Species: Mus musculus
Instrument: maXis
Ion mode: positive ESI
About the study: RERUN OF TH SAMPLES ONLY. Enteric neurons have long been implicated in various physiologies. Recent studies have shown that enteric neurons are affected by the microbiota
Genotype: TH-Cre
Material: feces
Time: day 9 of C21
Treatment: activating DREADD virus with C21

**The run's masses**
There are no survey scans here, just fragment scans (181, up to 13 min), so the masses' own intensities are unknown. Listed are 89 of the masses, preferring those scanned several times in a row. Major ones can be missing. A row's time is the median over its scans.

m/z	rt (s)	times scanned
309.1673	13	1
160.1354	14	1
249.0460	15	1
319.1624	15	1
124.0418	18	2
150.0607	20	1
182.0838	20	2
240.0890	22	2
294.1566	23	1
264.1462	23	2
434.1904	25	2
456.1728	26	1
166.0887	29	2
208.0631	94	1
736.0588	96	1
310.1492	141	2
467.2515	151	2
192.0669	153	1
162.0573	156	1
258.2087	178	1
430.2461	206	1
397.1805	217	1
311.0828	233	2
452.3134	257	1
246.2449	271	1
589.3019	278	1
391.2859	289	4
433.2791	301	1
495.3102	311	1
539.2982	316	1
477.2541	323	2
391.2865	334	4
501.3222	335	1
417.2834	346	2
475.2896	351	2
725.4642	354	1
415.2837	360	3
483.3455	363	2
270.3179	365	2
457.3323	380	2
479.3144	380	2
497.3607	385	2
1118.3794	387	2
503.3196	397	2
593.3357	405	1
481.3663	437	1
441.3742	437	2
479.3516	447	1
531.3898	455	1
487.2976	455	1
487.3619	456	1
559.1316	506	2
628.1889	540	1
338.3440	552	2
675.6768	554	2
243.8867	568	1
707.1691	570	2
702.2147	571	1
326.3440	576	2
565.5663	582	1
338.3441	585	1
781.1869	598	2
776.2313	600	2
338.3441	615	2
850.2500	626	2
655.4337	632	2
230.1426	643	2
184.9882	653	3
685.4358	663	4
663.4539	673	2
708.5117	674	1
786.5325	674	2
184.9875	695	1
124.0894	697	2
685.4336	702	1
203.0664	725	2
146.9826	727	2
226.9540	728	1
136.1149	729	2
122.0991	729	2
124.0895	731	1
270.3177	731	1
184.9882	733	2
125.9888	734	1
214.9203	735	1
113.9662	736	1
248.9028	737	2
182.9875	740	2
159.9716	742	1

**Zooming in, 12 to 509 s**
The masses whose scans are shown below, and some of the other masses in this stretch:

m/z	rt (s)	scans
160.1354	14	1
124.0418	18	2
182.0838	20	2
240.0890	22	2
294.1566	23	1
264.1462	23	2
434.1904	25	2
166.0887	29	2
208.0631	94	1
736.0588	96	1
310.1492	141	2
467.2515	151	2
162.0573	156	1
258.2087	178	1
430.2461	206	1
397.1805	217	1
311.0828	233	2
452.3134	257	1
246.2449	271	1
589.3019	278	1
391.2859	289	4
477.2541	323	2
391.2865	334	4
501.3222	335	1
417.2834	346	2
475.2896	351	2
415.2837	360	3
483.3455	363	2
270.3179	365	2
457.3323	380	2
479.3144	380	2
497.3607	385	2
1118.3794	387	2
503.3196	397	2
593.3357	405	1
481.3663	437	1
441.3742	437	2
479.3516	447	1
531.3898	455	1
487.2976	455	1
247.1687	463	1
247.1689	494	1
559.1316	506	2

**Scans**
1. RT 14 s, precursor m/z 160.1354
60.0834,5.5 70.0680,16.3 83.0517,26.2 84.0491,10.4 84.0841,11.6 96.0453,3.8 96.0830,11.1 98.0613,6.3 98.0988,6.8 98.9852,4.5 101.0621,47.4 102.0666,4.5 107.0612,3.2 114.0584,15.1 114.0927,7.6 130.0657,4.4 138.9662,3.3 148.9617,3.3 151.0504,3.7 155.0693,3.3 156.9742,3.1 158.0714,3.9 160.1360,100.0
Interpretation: Assigned product ions: 114.0927 C6H12NO+, 101.0621 C5H9O2+, 98.0988 C6H12N+, 98.0613 C5H8NO+, 96.0830 C6H10N+, 83.0517 C5H7O+. Tentative composition C8H18NO2+. Estimated probability 0.90.

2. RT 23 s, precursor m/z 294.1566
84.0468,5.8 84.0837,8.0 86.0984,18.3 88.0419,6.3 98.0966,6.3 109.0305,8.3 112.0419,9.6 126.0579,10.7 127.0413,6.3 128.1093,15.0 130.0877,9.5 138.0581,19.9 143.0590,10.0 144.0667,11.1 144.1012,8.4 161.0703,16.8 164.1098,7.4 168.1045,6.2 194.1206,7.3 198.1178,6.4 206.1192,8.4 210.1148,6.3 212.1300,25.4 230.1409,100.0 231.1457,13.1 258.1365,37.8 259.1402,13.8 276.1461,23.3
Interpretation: Fragment formulas: 258.1365 C12H20NO5+, 230.1409 C11H20NO4+. C12H24NO7+; most likely C12H23NO7 as [M+H]+. No structure assigned. Estimated probability 0.94. Class: Carboxylic acids and derivatives.

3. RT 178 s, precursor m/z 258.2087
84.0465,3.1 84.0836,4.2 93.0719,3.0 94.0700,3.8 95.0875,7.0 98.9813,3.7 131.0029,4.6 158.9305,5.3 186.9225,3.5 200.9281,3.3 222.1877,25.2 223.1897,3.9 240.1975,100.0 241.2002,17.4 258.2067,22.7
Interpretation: Fragments: 240.1975 C14H26NO2+, 222.1877 C14H24NO+, 95.0875 C7H11+. C14H28NO3+; most likely C14H27NO3 as [M+H]+. No structure assigned. Estimated probability 0.92.
Possible structures for C14H27NO3 [M+H]+ (probability): CC1NC(CCCCCCCC(=O)O)CCC1O (21%); other (79%)

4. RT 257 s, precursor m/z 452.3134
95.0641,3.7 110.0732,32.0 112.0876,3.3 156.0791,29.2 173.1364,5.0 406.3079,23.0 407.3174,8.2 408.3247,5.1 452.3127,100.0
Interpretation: Fragments: 406.3079 C23H40N3O3+, 156.0791 C6H10N3O2+, 110.0732 C5H8N3+. C24H42N3O5+; most likely C24H41N3O5 as [M+H]+. No structure assigned. Estimated probability 0.95. Class: Carboxylic acids and derivatives.
Possible structures for C24H41N3O5 [M+H]+ (probability): O=C(O)CCCCCCCCCCCCCCCCC(=O)NC(Cc1cnc[nH]1)C(=O)O (in silico) (12%); O=C(CCCCCCCC1OC1CCCCCCCCO)NC(Cc1cnc[nH]1)C(=O)O (in silico) (4%); other (84%)

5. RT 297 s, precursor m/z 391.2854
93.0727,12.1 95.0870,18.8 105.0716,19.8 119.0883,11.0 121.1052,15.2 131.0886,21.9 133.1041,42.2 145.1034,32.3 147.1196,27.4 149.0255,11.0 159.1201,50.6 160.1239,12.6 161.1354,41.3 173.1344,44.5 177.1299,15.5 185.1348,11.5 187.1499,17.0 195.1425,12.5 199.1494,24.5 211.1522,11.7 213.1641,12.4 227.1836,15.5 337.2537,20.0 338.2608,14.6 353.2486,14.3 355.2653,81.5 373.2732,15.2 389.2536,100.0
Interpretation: Neutral losses: 2 H2O to 355.2653, 3 H2O to 337.2537. Fragment formulas: 355.2653 C24H35O2+, 173.1344 C13H17+, 159.1201 C12H15+. C24H39O4+; most likely C24H38O4 as [M+H]+. No structure assigned. Estimated probability 0.80. Class: Steroids and steroid derivatives.
Possible structures for C24H38O4 [M+H]+ (probability): 3beta,7beta-Dihydroxychol-5-en-24-oic Acid, CC(CCC(=O)O)C1CCC2C3C(O)C=C4CC(O)CCC4(C)C3CCC12C (6%); CC(CCC(=O)O)C1CCC2C3CC(=O)C4CC(O)CCC4(C)C3CCC12C (6%); other (88%)

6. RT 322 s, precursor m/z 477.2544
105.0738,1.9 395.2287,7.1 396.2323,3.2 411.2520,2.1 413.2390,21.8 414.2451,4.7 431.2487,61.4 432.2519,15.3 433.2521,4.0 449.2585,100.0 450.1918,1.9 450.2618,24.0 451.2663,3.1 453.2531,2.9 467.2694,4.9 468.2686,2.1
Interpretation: Neutral losses: CH2O2 to 431.2487, CH2O2 + H2O to 413.2390. Tentative formulas, best first: C25H38N2O5P+, score 0.09.

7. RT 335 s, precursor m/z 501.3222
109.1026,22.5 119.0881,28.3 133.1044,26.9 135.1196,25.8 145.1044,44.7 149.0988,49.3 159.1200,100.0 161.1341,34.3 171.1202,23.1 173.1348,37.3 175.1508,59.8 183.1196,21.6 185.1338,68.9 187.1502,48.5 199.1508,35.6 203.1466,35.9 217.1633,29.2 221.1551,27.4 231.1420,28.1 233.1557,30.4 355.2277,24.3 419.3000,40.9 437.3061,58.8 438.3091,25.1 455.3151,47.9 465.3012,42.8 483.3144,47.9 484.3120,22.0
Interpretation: Fragments: 437.3061 C29H41O3+, 185.1338 C14H17+, 175.1508 C13H19+, 159.1200 C12H15+. Composition C30H45O6+; not identified further. Estimated probability 1.00.

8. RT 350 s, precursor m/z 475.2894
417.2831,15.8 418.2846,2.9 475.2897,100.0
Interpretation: C22H44NaO9+; most likely C22H44O9 as [M+Na]+. No structure assigned. A better scan would help confirm this. Estimated probability 0.76.
Possible structures for C22H44O9 [M+Na]+ (probability): CCCCCCCCOCCOCCOCCOCCOCCOCCOCC(=O)O (33%); other (67%)

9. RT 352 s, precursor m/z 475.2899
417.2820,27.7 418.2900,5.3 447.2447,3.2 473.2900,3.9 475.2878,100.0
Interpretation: Tentative composition C22H44NaO9+. A better scan would help confirm this.

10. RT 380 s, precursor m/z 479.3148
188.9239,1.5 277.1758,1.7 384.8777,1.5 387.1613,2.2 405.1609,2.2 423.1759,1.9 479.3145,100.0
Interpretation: Composition C29H44NaO4+; not identified further. Another ion of the same compound would help confirm this.

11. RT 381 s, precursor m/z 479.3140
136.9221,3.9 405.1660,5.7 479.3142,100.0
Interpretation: Composition C29H44NaO4+; not identified further. Another ion of the same compound would help confirm this.

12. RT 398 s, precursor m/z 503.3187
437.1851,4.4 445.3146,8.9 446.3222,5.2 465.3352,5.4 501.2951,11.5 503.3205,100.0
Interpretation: Tentative composition C24H48NaO9+. A better scan would help confirm this.

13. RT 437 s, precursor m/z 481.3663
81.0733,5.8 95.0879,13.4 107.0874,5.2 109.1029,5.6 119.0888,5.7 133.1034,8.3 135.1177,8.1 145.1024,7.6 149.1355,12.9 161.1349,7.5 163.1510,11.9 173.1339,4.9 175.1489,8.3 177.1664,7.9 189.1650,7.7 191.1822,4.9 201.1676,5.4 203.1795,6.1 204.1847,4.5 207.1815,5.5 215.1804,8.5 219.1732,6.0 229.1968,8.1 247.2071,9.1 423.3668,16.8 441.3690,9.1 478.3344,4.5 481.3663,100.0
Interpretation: C30H50NaO3+; most likely C30H50O3 as [M+Na]+. No structure assigned. A better scan would help confirm this. Estimated probability 0.81.

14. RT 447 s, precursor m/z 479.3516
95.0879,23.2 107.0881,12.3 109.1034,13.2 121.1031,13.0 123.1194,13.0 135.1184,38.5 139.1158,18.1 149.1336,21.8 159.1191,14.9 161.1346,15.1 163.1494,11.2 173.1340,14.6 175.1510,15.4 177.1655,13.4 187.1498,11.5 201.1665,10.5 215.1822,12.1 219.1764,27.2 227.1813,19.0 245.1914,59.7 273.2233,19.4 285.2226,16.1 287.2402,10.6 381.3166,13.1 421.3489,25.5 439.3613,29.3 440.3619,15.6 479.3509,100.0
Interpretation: Low-mass fragments fit 161.1346 C12H17+, 159.1191 C12H15+, 121.1031 C9H13+, 109.1034 C8H13+, 95.0879 C7H11+. Tentative formulas, best first: C32H47O3+, score 0.20; C27H47N2O5+, score 0.11. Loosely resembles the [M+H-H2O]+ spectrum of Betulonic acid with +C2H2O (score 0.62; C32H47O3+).

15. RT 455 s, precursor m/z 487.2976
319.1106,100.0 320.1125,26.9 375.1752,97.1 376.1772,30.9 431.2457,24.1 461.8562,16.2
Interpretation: Fragment formulas: 375.1752 C21H28O4P+, 319.1106 C17H20O4P+. Tentatively CC(C)(C)c1cc2c(c(C(C)(C)C)c1)OP(=O)(O)Oc1c(cc(C(C)(C)C)cc1C(C)(C)C)C2 (C29H43O4P, [M+H]+). Estimated probability 0.50. Class: Organic phosphoric acids and derivatives.
Possible structures for C29H43O4P [M+H]+ (probability): CC(C)(C)c1cc2c(c(C(C)(C)C)c1)OP(=O)(O)Oc1c(cc(C(C)(C)C)cc1C(C)(C)C)C2 (50%); CC(C)(C)c1ccc2c(C(C)(C)C)c1Cc1c(C(C)(C)C)ccc(c1C(C)(C)C)OP(=O)(O)O2 (4%); COP1(=O)Oc2c(cc(C(C)(C)C)cc2C(C)(C)C)-c2cc(C(C)(C)C)cc(C(C)(C)C)c2O1 (4%); CC(C)(C)c1cc2c(c(C(C)(C)C)c1)Cc1c(cc(C(C)(C)C)cc1C(C)(C)C)OP(=O)(O)O2 (4%); other (38%)

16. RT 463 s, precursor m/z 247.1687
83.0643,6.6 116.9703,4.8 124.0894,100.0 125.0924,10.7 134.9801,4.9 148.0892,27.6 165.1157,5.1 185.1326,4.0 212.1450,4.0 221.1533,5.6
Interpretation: Assigned ions: 221.1533 C10H17N6+, 165.1157 C8H13N4+, 148.0892 C8H10N3+, 124.0894 C6H10N3+. Tentative composition C12H19N6+. Estimated probability 0.74.

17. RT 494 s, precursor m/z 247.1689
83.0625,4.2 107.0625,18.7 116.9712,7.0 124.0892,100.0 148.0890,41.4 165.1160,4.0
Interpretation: Fragments: 148.0890 C8H10N3+, 124.0892 C6H10N3+, 107.0625 C6H7N2+, 83.0625 C4H7N2+. Tentative composition C12H19N6+. Estimated probability 0.74.

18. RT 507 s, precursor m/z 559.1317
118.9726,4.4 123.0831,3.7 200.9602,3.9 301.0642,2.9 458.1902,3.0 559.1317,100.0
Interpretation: Reads as siloxane background ion. A better scan would help confirm this. Estimated probability 0.92.

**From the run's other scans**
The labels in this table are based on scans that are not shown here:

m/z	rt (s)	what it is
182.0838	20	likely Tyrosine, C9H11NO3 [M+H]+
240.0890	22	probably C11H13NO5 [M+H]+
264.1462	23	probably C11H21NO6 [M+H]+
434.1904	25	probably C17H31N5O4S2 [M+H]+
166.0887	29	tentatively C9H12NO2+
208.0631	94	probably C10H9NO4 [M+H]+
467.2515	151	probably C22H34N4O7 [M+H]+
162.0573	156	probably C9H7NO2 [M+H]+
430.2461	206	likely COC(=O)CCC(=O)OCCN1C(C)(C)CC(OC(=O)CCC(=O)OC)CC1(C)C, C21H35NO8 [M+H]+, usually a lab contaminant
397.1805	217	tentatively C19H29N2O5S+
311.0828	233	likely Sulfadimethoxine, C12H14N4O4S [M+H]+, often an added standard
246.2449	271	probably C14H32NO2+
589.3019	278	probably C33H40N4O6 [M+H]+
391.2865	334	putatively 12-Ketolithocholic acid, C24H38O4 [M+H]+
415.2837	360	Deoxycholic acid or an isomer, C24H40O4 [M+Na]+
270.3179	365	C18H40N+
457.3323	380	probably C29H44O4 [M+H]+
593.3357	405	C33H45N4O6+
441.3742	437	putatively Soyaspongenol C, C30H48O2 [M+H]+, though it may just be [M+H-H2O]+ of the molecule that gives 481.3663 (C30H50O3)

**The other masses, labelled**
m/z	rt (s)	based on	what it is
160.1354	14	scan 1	tentatively C8H18NO2+
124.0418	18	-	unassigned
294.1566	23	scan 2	probably C12H23NO7 [M+H]+
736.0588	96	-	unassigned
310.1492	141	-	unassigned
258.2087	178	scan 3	probably C14H27NO3 [M+H]+
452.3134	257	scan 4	probably C24H41N3O5 [M+H]+
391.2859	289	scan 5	probably C24H38O4 [M+H]+
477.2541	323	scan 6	unassigned
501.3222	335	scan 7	C30H45O6+
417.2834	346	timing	probably [M+H-2H2O]+ of the molecule that gives 475.2896 (C22H44O9)
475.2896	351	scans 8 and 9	probably C22H44O9 [M+Na]+
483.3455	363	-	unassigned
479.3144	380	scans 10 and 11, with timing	probably [M+Na]+ of the molecule that gives 457.3323 (C29H44O4)
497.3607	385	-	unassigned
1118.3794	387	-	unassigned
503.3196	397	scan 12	tentatively C24H48NaO9+
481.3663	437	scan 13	probably C30H50O3 [M+Na]+
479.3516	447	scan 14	unassigned
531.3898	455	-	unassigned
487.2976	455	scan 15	tentatively CC(C)(C)c1cc2c(c(C(C)(C)C)c1)OP(=O)(O)Oc1c(cc(C(C)(C)C)cc1C(C)(C)C)C2, C29H43O4P [M+H]+, usually a lab contaminant
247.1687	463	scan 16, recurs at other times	tentatively C12H19N6+ (perhaps background, or a peak's tail)
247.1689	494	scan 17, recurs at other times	tentatively C12H19N6+ (perhaps background, or a peak's tail)
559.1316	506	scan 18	probably a siloxane background ion

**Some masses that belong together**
- At 351 s, 2 masses probably come from one molecule, C22H44O9: 475.2896 [M+Na]+ and 417.2834 [M+H-2H2O]+.
- At 380 s, 2 masses probably come from one molecule, C29H44O4: 457.3323 [M+H]+ and 479.3144 [M+Na]+.